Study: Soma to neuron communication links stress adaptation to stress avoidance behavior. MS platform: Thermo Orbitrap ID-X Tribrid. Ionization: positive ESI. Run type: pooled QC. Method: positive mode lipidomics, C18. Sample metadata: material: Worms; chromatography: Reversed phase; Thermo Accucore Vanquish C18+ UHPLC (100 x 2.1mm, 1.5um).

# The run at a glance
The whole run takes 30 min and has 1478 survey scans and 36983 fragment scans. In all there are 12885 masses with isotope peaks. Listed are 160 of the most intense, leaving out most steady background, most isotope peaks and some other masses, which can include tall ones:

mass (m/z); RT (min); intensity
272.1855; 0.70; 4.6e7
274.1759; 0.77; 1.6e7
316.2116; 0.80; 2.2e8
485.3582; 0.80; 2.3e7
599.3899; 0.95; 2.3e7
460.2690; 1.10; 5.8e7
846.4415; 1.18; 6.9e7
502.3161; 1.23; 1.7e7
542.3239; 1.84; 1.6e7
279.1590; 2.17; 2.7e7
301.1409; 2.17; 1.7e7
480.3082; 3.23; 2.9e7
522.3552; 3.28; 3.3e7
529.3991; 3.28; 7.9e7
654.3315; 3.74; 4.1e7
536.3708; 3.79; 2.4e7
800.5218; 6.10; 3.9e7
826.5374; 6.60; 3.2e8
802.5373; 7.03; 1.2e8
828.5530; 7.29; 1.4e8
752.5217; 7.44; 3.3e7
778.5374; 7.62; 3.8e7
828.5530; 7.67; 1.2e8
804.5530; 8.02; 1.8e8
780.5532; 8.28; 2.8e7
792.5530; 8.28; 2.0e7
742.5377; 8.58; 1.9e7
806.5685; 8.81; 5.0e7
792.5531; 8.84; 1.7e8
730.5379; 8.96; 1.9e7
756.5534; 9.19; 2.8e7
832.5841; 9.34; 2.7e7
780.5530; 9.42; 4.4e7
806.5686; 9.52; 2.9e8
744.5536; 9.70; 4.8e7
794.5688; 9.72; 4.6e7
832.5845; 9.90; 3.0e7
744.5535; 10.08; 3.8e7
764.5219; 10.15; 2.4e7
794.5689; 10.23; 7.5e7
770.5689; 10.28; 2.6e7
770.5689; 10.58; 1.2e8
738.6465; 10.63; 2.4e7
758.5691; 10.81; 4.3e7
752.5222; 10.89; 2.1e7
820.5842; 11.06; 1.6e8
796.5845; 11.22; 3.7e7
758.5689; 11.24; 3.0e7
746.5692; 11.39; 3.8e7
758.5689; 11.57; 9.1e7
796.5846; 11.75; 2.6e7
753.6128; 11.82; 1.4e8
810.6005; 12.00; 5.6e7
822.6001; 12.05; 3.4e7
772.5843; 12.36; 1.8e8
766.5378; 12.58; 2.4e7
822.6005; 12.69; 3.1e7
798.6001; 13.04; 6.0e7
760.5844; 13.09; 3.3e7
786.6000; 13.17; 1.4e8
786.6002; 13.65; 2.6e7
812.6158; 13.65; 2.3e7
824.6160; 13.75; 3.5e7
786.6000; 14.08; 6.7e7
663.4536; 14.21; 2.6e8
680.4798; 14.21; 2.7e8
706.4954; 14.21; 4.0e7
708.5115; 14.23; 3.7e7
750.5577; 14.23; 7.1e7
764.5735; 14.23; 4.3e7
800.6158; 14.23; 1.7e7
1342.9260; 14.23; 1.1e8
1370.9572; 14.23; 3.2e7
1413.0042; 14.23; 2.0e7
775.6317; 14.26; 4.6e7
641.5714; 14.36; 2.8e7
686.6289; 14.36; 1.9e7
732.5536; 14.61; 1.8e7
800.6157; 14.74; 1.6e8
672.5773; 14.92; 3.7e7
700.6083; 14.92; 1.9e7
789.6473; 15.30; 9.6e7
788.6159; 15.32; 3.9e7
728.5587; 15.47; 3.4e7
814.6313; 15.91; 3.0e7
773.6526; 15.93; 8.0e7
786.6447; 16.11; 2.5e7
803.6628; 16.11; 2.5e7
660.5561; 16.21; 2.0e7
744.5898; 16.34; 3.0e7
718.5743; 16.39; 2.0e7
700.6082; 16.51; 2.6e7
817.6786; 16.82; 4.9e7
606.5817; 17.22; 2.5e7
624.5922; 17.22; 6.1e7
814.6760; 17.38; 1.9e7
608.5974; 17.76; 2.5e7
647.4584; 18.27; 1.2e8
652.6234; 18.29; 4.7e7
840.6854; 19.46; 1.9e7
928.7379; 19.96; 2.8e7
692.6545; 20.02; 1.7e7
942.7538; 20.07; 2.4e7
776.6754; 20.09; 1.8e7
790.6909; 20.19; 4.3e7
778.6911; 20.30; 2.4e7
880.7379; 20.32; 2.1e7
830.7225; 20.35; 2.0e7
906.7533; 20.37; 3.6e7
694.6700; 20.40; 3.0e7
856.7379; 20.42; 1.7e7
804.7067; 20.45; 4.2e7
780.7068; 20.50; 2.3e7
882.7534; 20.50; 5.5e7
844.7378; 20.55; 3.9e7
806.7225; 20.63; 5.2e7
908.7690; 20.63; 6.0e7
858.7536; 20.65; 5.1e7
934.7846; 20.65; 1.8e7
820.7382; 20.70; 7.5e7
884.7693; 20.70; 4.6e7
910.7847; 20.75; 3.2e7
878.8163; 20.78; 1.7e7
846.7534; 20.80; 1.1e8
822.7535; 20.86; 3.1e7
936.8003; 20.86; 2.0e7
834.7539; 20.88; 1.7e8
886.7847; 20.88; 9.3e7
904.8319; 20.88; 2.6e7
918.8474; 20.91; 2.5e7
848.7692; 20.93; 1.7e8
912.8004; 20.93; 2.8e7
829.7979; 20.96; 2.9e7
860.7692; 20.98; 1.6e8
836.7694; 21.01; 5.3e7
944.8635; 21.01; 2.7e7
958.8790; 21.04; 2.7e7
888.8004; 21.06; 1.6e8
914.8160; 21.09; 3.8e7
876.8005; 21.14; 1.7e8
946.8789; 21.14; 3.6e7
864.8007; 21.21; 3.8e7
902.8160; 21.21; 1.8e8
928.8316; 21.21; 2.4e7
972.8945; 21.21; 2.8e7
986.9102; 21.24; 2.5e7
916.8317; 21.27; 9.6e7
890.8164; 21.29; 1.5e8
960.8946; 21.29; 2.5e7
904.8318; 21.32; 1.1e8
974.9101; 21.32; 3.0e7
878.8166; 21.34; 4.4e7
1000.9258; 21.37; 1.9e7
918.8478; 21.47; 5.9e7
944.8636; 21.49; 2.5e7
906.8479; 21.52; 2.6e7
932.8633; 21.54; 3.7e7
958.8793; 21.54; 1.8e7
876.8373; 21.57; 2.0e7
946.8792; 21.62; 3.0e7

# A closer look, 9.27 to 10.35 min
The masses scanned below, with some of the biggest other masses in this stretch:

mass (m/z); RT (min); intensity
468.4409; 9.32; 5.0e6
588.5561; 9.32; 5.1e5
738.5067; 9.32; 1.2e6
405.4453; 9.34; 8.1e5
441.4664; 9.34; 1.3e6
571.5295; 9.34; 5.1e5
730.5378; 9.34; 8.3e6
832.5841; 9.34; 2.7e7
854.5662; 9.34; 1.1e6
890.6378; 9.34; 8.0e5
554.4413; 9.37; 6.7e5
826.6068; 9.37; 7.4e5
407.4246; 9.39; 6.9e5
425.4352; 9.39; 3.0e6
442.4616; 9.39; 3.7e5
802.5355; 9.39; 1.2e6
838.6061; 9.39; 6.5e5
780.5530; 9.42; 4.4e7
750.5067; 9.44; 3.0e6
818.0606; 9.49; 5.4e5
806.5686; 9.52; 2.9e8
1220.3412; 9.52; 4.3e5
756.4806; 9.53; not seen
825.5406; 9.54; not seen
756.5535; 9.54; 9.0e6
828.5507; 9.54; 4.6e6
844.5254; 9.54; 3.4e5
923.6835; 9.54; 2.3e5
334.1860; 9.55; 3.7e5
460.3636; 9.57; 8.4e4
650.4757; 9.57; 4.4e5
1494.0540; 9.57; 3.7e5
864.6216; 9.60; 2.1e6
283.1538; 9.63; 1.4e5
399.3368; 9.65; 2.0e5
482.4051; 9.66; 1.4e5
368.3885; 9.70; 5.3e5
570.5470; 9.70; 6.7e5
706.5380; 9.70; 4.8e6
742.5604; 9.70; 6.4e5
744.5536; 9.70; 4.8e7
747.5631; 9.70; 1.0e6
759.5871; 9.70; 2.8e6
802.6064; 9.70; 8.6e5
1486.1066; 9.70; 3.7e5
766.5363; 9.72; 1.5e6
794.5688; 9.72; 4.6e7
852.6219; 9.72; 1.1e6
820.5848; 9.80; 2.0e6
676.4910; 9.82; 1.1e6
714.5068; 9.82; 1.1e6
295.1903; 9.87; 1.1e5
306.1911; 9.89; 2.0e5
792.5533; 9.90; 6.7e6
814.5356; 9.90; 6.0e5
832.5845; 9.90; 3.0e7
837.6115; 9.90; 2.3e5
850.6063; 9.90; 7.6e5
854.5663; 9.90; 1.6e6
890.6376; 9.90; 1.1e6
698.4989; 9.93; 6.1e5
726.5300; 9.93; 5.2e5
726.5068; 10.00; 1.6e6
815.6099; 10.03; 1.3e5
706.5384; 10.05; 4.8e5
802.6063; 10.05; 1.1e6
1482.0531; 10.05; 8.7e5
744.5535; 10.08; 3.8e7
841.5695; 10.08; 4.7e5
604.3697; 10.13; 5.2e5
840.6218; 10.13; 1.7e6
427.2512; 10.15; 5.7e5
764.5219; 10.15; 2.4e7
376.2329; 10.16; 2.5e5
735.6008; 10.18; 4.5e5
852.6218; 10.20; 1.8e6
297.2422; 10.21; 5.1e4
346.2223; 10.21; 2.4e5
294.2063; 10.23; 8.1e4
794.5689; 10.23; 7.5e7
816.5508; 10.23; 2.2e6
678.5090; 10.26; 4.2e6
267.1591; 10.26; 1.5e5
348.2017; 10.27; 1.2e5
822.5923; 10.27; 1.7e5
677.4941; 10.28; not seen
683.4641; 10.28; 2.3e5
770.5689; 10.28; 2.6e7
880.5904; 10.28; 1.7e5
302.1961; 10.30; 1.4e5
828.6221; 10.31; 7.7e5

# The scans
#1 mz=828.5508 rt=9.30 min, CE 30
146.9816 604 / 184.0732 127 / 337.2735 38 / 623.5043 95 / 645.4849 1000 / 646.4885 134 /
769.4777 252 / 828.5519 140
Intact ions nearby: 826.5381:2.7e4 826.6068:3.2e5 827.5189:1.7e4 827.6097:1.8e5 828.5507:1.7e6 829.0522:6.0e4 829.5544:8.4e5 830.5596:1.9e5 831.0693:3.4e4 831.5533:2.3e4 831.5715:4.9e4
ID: C46H80NNaO8P+; most likely C46H80NO8P as [M+Na]+. No structure assigned. Class: Glycerophospholipids.
Peak formulas, by exact mass: 828.5519 C46H80NNaO8P+ (precursor); 769.4777 C43H71NaO8P+ loss of C3H9N; 146.9816 C2H5NaO4P+

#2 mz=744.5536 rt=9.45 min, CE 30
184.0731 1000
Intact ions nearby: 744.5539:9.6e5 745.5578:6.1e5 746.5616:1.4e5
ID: C41H79NO8P+; most likely C41H78NO8P as [M+H]+. No structure assigned.
Peak formulas, by exact mass: 184.0731 C5H15NO4P+

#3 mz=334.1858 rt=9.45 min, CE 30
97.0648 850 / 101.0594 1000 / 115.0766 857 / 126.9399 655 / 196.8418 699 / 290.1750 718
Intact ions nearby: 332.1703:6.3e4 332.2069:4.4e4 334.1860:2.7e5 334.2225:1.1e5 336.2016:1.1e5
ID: Ion formula C15H28NO7+; adduct and structure open. A better scan would help confirm this.

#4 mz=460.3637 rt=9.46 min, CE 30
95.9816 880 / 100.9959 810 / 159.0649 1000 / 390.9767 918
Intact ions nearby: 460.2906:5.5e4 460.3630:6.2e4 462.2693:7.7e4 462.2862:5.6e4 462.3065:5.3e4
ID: Ion formula probably C25H50NO6+. A better scan would help confirm this. Much of the strong signal is not assigned to this ion.

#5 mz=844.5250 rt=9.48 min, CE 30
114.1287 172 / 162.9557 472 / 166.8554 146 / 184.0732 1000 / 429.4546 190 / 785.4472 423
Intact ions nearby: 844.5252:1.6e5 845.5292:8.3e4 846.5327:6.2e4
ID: Likely the lipid PC 38:6 (C46H80NO8P, [M+K]+). This ion alone may not settle the call.
Peak formulas, by exact mass: 162.9557 C2H5KO4P+

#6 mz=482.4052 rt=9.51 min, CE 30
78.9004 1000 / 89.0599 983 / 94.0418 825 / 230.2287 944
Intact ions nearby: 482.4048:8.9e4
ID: Ion formula C25H56NO7+; adduct and structure open. A better scan would help confirm this. Much of the strong signal is not assigned to this ion.

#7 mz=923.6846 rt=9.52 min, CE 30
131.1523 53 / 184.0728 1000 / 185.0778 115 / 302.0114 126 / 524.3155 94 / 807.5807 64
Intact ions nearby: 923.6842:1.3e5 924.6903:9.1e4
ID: Likely the lipid PC 44:6;O (C52H92NO9P, [M+NH4]+). A better scan would help confirm this.
Peak formulas, by exact mass: 807.5807 C49H80N2O5P+; 184.0728 C5H15NO4P+

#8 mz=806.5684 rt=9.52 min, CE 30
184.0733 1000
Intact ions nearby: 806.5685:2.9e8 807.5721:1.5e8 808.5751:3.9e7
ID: Appears at about the same time as scan 5, and together they fit one molecule, C46H80NO8P, as [M+K]+ there and [M+H]+ here. Lipid PC 38:6 (C46H80NO8P, [M+H]+); chains and positions are not fixed.
Peak formulas, by exact mass: 184.0733 C5H15NO4P+

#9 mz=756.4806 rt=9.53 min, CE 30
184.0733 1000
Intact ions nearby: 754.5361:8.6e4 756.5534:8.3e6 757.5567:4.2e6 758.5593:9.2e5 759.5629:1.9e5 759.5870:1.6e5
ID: Likely the lipid PS 34:4 (C40H70NO10P, [M+H]+).
Peak formulas, by exact mass: 184.0733 C5H15NO4P+

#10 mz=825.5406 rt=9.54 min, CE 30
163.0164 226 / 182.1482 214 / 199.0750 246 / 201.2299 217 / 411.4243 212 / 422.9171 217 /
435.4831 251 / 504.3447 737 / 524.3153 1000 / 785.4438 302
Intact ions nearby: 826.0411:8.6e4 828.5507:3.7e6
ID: Ion formula probably C47H79NaO8P+. This ion alone may not settle the call.

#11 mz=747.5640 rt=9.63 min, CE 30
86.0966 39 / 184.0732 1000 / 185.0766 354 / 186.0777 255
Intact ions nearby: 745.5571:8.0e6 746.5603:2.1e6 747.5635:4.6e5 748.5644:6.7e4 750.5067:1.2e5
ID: Ion formula C40H80N2O8P+; adduct and structure open. This ion alone may not settle the call.
Peak formulas, by exact mass: 184.0732 C5H15NO4P+

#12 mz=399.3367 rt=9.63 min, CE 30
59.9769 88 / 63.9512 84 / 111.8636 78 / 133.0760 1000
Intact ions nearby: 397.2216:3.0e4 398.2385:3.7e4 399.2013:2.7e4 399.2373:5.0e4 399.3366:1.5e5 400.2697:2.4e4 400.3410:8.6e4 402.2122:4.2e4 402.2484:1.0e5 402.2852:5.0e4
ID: Ion formula C26H43N2O+; adduct and structure open.
Peak formulas, by exact mass: 133.0760 C8H9N2+

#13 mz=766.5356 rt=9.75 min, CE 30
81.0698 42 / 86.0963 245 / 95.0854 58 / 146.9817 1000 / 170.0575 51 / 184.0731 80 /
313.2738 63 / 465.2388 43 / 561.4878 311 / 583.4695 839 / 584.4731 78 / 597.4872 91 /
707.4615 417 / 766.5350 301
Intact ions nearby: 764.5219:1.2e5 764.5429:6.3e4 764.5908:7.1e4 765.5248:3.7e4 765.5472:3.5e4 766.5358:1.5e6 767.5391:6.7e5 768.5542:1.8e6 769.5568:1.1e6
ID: Ion formula probably C41H78NNaO8P+.
Peak formulas, by exact mass: 766.5350 C41H78NNaO8P+ (precursor); 707.4615 C38H69NaO8P+ loss of C3H9N; 597.4872 C39H65O4+; 561.4878 C36H65O4+; 313.2738 C19H37O3+; 146.9817 C2H5NaO4P+; 95.0854 C7H11+; 86.0963 C5H12N+; 81.0698 C6H9+

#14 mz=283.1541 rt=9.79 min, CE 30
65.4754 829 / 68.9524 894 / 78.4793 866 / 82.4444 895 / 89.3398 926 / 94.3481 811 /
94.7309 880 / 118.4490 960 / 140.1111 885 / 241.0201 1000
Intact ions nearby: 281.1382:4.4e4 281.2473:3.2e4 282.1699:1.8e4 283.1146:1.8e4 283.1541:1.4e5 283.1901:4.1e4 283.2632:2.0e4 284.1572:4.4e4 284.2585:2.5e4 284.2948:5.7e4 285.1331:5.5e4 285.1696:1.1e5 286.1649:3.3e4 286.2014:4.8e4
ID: Ion formula probably C15H23O5+. A better scan would help confirm this. Much of the strong signal is not assigned to this ion.

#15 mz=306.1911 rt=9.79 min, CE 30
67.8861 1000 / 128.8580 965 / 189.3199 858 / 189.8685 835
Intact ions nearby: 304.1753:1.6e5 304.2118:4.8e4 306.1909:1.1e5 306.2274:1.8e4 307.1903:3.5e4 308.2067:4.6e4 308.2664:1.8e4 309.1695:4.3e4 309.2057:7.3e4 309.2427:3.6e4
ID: Ion formula probably C14H28NO6+. A better scan would help confirm this. Much of the strong signal is not assigned to this ion.

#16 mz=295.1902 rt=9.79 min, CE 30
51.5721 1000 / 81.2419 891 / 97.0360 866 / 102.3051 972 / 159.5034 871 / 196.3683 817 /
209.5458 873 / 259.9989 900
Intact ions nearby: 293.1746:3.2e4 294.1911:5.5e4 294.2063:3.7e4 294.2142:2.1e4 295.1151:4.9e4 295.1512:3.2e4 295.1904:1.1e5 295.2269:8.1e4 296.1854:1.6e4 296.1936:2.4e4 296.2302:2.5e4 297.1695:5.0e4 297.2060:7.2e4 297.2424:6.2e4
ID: Ion formula probably C17H27O4+. A better scan would help confirm this. Much of the strong signal is not assigned to this ion. The spectrum may be mixed.

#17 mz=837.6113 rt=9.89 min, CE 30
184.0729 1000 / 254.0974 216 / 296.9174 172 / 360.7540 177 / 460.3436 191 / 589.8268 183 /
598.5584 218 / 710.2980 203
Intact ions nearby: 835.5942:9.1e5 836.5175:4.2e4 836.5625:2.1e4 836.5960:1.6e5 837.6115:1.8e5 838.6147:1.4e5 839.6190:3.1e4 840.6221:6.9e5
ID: Ion formula probably C47H86N2O8P+.
Peak formulas, by exact mass: 460.3436 C31H44N2O+•; 184.0729 C5H15NO4P+

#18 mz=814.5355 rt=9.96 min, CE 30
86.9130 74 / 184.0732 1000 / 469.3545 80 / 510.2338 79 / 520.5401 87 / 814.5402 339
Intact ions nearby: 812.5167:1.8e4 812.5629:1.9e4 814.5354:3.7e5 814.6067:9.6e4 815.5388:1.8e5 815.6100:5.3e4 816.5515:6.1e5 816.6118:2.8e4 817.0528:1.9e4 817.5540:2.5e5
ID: Ion formula C45H78NNaO8P+; adduct and structure open. Class: Glycerophospholipids. This ion alone may not settle the call.

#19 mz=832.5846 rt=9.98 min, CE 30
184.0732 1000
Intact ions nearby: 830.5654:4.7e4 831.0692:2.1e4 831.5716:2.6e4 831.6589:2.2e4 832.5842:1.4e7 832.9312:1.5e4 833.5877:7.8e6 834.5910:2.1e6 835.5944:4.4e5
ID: C48H83NO8P+; most likely C48H82NO8P as [M+H]+. No structure assigned. Class: Glycerophospholipids.
Peak formulas, by exact mass: 184.0732 C5H15NO4P+

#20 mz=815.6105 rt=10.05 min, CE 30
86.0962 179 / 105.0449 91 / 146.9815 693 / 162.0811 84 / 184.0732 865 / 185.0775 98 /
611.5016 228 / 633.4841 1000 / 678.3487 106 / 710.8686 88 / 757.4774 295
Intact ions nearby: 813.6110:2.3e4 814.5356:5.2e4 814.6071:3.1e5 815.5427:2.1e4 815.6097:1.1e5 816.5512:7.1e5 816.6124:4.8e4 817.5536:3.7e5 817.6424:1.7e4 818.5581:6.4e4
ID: Fragments with one fitting formula: 105.0449 C6H5N2+, 86.0962 C5H12N+.

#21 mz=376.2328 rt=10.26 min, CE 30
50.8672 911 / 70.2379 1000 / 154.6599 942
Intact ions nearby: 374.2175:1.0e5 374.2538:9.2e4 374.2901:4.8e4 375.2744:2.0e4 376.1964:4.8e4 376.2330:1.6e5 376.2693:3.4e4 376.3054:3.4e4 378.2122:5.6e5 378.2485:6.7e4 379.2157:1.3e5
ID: Ion formula probably C18H34NO7+. A better scan would help confirm this. Much of the strong signal is not assigned to this ion.

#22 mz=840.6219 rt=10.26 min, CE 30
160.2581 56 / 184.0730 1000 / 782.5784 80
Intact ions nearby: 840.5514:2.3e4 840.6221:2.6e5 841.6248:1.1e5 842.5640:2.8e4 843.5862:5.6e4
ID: Ion formula probably C46H87N3O8P+. This ion alone may not settle the call.
Peak formulas, by exact mass: 782.5784 C43H81N3O7P+ loss of C3H6O; 184.0730 C5H15NO4P+

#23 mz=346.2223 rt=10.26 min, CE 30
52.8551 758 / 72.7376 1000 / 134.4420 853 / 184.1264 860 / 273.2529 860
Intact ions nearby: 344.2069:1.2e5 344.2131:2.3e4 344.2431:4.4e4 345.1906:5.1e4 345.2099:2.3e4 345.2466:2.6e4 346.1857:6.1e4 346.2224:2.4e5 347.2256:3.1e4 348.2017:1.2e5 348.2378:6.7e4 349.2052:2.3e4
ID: Ion formula probably C17H32NO6+. A better scan would help confirm this. Much of the strong signal is not assigned to this ion.

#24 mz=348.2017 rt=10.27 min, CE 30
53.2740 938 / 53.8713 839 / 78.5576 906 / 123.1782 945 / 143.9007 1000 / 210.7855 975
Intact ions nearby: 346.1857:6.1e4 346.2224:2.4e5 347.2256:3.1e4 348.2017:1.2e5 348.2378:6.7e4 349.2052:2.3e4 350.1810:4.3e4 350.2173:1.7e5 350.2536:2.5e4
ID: Ion formula probably C16H30NO7+. This ion alone may not settle the call. Much of the strong signal is not assigned to this ion.

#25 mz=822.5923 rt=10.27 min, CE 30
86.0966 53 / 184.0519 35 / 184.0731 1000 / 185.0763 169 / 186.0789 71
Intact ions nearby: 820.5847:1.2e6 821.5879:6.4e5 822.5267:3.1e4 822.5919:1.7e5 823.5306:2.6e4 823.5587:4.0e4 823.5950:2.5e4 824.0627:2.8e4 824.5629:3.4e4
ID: Ion formula probably C47H83NO8P+.

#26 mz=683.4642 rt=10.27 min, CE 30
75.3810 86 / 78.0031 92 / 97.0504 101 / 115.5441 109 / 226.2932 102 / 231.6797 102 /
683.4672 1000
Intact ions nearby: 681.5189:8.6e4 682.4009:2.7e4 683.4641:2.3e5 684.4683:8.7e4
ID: Ion formula C43H64NaO5+; adduct and structure open. This ion alone may not settle the call.

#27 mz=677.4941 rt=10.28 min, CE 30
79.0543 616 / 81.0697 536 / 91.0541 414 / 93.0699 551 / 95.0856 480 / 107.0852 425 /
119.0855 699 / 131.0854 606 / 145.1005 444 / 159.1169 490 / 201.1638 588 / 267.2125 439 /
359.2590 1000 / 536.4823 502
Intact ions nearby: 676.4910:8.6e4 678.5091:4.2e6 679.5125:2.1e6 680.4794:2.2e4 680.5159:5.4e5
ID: A weak lead: PE 31:1, C36H70NO8P, [M+H]+. The selected precursor is its M+1 isotope peak.

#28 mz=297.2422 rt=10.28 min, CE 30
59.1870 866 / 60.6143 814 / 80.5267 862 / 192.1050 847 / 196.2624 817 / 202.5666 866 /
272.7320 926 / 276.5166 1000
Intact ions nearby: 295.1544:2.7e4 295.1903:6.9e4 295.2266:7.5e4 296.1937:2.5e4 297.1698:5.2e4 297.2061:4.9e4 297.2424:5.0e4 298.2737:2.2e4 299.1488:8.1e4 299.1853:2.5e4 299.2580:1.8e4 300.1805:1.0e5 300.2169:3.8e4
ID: Ion formula probably C18H33O3+. A better scan would help confirm this. Much of the strong signal is not assigned to this ion. The spectrum may be mixed.

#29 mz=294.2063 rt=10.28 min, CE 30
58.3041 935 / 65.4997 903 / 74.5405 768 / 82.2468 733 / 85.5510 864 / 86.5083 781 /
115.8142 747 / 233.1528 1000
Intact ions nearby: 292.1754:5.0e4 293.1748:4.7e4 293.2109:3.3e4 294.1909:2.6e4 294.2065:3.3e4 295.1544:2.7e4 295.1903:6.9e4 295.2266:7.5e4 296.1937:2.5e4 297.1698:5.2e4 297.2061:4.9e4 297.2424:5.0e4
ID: Ion formula probably C17H28NO3+. This ion alone may not settle the call. Much of the strong signal is not assigned to this ion.

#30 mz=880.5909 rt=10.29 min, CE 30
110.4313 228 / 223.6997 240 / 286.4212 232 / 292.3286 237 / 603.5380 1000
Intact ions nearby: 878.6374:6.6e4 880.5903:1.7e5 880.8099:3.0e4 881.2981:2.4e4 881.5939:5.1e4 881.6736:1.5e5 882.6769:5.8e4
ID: Ion formula probably C45H87NO13P+. A better scan would help confirm this.
Peak formulas, by exact mass: 603.5380 C42H69NO+•

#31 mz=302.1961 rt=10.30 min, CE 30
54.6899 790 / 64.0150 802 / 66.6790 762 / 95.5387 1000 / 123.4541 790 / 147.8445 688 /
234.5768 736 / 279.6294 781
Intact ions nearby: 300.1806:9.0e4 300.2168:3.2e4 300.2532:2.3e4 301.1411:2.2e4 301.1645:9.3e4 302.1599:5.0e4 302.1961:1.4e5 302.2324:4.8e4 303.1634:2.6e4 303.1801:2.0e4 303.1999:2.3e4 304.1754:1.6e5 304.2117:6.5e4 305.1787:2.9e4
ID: Ion formula probably C15H28NO5+. A better scan would help confirm this. Much of the strong signal is not assigned to this ion.

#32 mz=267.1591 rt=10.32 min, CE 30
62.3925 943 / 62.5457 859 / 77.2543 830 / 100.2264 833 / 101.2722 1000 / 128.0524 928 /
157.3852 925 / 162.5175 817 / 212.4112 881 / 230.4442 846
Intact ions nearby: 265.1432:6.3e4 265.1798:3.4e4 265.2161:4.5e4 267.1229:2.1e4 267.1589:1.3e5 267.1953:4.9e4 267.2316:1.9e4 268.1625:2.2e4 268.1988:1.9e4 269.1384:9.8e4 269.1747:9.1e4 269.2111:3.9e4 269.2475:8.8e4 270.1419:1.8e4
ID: Ion formula C15H23O4+; adduct and structure open. A better scan would help confirm this. Much of the strong signal is not assigned to this ion.

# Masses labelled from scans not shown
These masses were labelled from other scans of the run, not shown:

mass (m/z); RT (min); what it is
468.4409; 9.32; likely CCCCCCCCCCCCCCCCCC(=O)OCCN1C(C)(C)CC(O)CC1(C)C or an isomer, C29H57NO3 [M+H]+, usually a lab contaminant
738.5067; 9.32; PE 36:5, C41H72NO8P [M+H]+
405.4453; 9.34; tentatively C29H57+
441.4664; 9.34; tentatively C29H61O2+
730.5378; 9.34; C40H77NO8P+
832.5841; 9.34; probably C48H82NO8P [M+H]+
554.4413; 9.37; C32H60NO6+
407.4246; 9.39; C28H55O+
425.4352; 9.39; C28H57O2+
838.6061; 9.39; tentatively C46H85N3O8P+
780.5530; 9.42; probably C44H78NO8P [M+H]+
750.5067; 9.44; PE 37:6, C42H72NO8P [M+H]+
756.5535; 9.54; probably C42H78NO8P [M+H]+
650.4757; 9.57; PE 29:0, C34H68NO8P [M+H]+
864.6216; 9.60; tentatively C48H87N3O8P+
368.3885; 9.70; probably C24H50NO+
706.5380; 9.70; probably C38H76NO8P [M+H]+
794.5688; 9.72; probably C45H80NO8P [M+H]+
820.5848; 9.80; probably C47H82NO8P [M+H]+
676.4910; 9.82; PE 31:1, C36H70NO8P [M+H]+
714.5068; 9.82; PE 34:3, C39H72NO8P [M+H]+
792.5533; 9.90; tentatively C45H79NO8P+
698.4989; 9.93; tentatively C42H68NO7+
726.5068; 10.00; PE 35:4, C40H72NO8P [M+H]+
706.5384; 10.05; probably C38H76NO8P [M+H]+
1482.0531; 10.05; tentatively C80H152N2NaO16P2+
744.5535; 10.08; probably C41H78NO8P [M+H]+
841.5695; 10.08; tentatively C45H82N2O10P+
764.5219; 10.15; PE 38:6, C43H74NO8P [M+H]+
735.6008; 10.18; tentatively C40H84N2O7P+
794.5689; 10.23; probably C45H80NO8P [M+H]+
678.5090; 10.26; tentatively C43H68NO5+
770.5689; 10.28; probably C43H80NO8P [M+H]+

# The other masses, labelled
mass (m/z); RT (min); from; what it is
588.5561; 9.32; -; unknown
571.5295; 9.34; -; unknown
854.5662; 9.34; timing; probably [M+Na]+ of the molecule that gives 832.5841 (C48H82NO8P)
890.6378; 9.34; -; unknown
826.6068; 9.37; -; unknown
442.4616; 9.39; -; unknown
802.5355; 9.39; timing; probably [M+Na]+ of the molecule that gives 780.5530 (C44H78NO8P)
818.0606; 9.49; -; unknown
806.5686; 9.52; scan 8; PC 38:6, C46H80NO8P [M+H]+
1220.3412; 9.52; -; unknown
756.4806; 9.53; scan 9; likely PS 34:4, C40H70NO10P [M+H]+ (not in the survey scan, so doubtful)
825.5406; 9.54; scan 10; tentatively C47H79NaO8P+ (not in the survey scan, so doubtful)
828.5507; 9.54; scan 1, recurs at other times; probably C46H80NO8P [M+Na]+ (perhaps background, or a peak's tail)
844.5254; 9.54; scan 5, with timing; probably [M+K]+ of the molecule that gives 806.5686 (PC 38:6)
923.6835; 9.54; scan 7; likely PC 44:6;O, C52H92NO9P [M+NH4]+
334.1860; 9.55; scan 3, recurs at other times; probably C15H28NO7+ (perhaps background, or a peak's tail)
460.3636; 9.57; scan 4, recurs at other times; tentatively C25H50NO6+ (the spectrum may be mixed) (perhaps background, or a peak's tail)
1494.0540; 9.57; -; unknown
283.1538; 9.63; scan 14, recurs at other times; tentatively C15H23O5+ (the spectrum may be mixed) (perhaps background, or a peak's tail)
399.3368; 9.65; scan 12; C26H43N2O+
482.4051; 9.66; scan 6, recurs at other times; probably C25H56NO7+ (the spectrum may be mixed) (perhaps background, or a peak's tail)
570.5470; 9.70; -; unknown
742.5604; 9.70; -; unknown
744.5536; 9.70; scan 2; probably C41H78NO8P [M+H]+
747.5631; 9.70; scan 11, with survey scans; probably an isotope peak of 744.5536, and not the ion that its scan alone suggests
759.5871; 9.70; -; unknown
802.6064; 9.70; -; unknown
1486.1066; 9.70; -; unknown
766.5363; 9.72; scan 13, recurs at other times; tentatively C41H78NNaO8P+ (perhaps background, or a peak's tail)
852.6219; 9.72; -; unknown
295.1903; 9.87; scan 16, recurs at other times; tentatively C17H27O4+ (the spectrum may be mixed) (perhaps background, or a peak's tail)
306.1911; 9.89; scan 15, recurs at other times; tentatively C14H28NO6+ (the spectrum may be mixed) (perhaps background, or a peak's tail)
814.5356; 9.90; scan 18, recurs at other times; probably C45H78NNaO8P+ (perhaps background, or a peak's tail)
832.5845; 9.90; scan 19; probably C48H82NO8P [M+H]+
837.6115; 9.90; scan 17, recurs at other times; tentatively C47H86N2O8P+ (perhaps background, or a peak's tail)
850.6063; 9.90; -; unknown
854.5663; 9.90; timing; probably [M+Na]+ of the molecule that gives 832.5845 (C48H82NO8P)
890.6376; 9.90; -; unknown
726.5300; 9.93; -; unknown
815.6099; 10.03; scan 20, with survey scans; probably an isotope peak of 814.6071
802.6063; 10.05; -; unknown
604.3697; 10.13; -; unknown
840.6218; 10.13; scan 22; tentatively C46H87N3O8P+
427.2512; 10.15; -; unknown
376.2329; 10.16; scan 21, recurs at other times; tentatively C18H34NO7+ (the spectrum may be mixed) (perhaps background, or a peak's tail)
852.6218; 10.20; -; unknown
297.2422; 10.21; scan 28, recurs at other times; tentatively C18H33O3+ (the spectrum may be mixed) (perhaps background, or a peak's tail)
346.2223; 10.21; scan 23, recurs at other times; tentatively C17H32NO6+ (the spectrum may be mixed) (perhaps background, or a peak's tail)
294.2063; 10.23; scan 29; tentatively C17H28NO3+ (the spectrum may be mixed)
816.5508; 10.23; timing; probably [M+Na]+ of the molecule that gives 794.5689 (C45H80NO8P)
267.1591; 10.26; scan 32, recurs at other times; probably C15H23O4+ (the spectrum may be mixed) (perhaps background, or a peak's tail)
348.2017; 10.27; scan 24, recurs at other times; tentatively C16H30NO7+ (the spectrum may be mixed) (perhaps background, or a peak's tail)
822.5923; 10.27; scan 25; perhaps an isotope peak of C47H83NO8P+
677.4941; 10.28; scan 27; perhaps an isotope peak of C36H71NO8P+ (not in the survey scan, so doubtful)
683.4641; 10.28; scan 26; probably C43H64NaO5+
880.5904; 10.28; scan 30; tentatively C45H87NO13P+
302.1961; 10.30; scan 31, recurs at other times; tentatively C15H28NO5+ (the spectrum may be mixed) (perhaps background, or a peak's tail)
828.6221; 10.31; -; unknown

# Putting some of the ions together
- At 9.34 min, 2 masses probably come from one molecule, C48H82NO8P: 832.5841 [M+H]+ and 854.5662 [M+Na]+.
- At 9.42 min, 2 masses probably come from one molecule, C44H78NO8P: 780.5530 [M+H]+ and 802.5355 [M+Na]+.
- At 9.52 min, 2 masses probably come from one molecule, PC 38:6 (C46H80NO8P): 806.5686 [M+H]+ and 844.5254 [M+K]+.
- At 9.90 min, 2 masses probably come from one molecule, C48H82NO8P: 832.5845 [M+H]+ and 854.5663 [M+Na]+.
- At 10.23 min, 2 masses probably come from one molecule, C45H80NO8P: 794.5689 [M+H]+ and 816.5508 [M+Na]+.